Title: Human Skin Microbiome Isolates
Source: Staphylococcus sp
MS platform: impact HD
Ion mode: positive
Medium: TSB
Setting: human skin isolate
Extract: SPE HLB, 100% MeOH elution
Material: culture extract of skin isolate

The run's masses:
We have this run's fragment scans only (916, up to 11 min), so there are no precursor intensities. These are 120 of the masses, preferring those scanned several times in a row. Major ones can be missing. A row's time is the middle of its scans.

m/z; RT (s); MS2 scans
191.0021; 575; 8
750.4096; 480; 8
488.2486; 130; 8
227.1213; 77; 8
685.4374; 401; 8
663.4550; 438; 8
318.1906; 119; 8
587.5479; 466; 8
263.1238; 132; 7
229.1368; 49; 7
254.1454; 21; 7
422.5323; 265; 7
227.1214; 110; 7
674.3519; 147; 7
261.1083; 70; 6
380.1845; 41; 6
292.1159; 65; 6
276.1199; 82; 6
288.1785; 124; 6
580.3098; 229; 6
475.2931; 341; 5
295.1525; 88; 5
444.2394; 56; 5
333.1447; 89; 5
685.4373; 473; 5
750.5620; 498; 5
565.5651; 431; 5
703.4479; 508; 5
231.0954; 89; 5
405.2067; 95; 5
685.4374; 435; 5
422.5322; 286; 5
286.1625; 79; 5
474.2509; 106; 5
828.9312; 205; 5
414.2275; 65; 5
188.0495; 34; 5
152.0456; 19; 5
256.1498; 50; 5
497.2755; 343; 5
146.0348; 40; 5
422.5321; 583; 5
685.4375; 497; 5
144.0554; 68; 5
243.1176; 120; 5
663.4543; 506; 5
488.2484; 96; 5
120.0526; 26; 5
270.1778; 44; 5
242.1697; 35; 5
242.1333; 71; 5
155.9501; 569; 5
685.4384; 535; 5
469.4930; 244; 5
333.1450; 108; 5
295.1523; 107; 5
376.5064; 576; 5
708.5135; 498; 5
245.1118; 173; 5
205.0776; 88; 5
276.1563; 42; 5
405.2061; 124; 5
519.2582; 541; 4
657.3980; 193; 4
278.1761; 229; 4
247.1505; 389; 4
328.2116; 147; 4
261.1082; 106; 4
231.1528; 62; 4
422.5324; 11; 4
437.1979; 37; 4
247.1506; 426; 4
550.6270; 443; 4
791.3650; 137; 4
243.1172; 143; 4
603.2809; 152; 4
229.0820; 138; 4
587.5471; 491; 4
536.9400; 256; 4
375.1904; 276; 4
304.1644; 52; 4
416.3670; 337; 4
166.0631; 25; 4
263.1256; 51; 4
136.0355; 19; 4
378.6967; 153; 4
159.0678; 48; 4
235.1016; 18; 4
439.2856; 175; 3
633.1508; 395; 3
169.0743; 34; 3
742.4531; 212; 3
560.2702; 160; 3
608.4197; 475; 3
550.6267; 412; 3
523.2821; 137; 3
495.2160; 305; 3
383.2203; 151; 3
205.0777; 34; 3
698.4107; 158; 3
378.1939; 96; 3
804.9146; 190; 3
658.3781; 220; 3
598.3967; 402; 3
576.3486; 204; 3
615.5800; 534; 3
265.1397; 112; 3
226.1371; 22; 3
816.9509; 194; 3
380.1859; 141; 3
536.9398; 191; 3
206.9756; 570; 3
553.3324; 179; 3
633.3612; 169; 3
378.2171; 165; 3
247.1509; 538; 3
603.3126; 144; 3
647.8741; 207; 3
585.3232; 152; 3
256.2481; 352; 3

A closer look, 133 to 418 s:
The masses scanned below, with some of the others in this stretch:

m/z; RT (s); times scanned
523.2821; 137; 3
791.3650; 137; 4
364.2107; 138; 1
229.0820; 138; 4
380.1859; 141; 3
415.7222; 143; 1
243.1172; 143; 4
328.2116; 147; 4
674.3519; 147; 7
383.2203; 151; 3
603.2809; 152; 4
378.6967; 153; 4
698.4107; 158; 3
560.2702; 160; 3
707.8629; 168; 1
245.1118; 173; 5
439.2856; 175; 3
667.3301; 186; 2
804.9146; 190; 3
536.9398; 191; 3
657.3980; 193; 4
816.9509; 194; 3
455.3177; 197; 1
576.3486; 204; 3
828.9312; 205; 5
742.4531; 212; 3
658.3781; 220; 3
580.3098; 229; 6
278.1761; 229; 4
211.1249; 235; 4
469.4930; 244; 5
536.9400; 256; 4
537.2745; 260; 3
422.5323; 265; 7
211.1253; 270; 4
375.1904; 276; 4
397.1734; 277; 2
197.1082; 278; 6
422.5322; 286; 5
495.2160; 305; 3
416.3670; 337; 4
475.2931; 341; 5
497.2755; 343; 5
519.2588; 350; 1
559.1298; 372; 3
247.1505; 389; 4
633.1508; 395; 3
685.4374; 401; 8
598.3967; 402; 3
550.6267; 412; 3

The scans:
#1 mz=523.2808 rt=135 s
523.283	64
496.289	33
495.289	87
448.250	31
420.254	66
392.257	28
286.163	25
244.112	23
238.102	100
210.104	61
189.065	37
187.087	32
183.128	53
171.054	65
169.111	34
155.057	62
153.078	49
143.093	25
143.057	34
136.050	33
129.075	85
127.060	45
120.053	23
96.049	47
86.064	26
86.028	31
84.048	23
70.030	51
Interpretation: Fragments with one fitting formula: 143.093 C5H11N4O+.

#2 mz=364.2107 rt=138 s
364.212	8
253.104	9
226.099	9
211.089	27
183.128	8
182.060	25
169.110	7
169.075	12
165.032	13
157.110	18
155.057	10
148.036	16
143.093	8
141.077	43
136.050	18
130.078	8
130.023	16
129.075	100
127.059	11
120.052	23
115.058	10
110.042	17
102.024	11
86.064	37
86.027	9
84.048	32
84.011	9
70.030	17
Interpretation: Fragments with one fitting formula: 143.093 C5H11N4O+, 141.077 C5H9N4O+.

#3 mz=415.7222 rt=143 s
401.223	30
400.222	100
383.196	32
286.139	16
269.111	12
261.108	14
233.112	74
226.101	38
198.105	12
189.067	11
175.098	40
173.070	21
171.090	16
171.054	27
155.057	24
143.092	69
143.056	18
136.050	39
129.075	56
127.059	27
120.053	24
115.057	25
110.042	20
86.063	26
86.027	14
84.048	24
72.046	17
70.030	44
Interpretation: Fragments with one fitting formula: 143.092 C5H11N4O+.

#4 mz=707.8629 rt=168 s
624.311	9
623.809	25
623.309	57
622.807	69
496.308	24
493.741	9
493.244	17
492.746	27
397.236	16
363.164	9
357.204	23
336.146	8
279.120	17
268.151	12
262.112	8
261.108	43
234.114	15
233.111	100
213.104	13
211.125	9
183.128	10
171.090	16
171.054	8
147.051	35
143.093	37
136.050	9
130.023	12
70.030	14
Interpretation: Fragments with one fitting formula: 143.093 C5H11N4O+, 136.050 C6H6N3O+.

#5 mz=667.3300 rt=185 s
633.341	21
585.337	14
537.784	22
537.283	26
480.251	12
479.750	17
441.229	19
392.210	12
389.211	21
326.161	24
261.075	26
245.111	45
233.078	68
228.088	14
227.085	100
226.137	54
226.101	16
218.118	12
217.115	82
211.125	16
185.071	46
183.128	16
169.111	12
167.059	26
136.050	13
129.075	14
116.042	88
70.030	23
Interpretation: Precursor loses H2S to 633.341. Fragments with one fitting formula: 136.050 C6H6N3O+.

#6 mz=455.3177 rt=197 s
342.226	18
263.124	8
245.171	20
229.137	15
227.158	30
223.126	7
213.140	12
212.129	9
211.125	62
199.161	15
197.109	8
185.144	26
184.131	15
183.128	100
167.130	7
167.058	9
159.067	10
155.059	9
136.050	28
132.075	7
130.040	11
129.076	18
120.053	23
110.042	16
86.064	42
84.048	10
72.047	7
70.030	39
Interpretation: Fragments with one fitting formula: 136.050 C6H6N3O+, 130.040 C7H4N3+.

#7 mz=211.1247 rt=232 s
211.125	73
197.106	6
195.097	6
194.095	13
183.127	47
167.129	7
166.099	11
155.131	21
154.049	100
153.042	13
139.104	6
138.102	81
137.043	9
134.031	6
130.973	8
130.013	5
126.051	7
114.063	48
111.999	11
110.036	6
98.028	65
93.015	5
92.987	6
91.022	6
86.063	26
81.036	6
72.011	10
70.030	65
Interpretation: Unassigned.

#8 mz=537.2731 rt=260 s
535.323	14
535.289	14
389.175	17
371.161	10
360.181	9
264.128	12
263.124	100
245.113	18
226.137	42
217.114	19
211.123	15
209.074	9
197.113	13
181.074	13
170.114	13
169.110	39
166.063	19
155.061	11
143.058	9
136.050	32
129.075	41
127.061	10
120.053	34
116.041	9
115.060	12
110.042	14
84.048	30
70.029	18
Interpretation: Fragments with one fitting formula: 155.061 C10H7N2+, 70.029 C3H4NO+.

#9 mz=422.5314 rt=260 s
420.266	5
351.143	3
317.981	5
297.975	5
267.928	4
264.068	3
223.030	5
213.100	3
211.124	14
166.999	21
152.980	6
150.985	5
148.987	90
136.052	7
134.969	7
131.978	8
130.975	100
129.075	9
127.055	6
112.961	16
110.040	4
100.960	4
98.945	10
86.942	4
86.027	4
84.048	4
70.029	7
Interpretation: Reads as inorganic or metal-containing ion.

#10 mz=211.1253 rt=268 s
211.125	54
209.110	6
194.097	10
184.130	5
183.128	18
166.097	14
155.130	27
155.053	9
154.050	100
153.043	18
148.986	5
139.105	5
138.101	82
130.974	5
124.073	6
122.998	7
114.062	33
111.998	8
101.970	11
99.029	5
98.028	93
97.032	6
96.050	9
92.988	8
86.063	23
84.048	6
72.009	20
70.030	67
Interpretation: Unassigned.

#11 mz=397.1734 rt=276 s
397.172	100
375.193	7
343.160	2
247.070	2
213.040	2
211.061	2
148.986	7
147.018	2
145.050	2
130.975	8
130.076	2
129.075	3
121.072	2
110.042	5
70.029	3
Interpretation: Best ion formula, uncertain: C20H26N2NaO5+. This scan alone may not settle the call.

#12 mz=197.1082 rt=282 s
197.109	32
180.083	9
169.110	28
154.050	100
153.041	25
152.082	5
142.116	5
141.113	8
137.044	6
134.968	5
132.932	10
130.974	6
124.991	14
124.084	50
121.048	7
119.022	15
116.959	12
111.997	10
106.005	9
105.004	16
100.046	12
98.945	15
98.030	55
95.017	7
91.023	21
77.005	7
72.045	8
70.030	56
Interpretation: Unknown.

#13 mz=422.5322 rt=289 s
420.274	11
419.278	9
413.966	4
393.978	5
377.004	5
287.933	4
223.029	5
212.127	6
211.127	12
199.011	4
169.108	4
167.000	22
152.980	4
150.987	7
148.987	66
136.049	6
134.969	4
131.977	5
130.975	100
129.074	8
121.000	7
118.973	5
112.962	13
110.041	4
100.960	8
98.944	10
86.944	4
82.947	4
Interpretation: Reads as inorganic or metal-containing ion.

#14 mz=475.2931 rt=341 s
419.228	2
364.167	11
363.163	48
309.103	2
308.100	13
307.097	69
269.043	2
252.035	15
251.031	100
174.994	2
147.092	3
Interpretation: Best ion formula, uncertain: C26H35N8O+. This ion alone may not settle the call. Much of the strong signal is not assigned to this ion.

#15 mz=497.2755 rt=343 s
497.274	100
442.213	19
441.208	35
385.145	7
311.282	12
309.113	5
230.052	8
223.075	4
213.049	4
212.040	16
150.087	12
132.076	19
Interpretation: Best ion formula, uncertain: C26H34N8NaO+. This scan alone may not settle the call.

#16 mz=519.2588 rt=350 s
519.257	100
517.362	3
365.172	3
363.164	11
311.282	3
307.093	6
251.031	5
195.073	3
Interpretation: Best ion formula, uncertain: C27H36N4NaO5+. This ion alone may not settle the call.
Fragment ions:
- 519.257: C27H36N4NaO5+ precursor
- 363.164: C15H24N4NaO5+
- 307.093: C15H14N3NaO3+•
- 251.031: C13H8NaO4+
- 195.073: C4H11N4O5+

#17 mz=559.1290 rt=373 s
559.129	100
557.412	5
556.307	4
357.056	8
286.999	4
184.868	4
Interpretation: Best ion formula, uncertain: C26H25ClN6NaO3S+. This scan alone may not settle the call.

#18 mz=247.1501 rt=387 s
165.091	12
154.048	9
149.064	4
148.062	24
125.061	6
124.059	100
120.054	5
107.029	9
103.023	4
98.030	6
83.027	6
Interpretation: Unknown.

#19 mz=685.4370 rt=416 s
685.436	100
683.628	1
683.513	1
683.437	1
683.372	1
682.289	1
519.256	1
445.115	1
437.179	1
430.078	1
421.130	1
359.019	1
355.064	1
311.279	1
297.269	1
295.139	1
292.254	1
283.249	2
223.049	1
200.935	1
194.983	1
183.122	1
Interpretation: Ion formula C42H63NaO4P+; adduct and structure open. This ion alone may not settle the call.

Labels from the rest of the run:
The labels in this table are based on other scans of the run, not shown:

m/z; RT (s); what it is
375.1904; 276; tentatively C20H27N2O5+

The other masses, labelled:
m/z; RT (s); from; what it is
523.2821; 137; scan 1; unknown
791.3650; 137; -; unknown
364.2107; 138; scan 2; unknown
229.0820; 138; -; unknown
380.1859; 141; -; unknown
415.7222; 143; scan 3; unknown
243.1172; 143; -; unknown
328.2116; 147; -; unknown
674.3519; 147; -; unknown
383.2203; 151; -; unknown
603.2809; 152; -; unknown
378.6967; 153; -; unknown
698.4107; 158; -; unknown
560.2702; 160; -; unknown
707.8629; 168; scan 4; unknown
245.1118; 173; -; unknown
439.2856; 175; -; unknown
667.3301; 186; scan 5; unknown
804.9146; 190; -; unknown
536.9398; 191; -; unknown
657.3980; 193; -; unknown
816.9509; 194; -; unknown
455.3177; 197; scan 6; unknown
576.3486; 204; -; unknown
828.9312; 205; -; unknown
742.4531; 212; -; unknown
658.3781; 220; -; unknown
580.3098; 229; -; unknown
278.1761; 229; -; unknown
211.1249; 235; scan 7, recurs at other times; unknown (perhaps background, or a peak's tail)
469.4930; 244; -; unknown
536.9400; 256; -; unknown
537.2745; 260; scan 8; unknown
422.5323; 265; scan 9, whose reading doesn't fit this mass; unknown
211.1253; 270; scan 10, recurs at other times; unknown (perhaps background, or a peak's tail)
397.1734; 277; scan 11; tentatively C20H26N2NaO5+
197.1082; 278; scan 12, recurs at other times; unknown (perhaps background, or a peak's tail)
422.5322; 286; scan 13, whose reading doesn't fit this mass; unknown
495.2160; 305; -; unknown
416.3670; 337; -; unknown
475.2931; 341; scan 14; tentatively C26H35N8O+ (the spectrum may be mixed)
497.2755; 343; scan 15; tentatively C26H34N8NaO+
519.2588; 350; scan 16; tentatively C27H36N4NaO5+
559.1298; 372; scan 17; tentatively C26H25ClN6NaO3S+
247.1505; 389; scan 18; unknown
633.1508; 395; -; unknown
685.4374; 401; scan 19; probably C42H63NaO4P+
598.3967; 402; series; likely an ethoxylated polymer, in a series 44.026 Da apart in neutral mass
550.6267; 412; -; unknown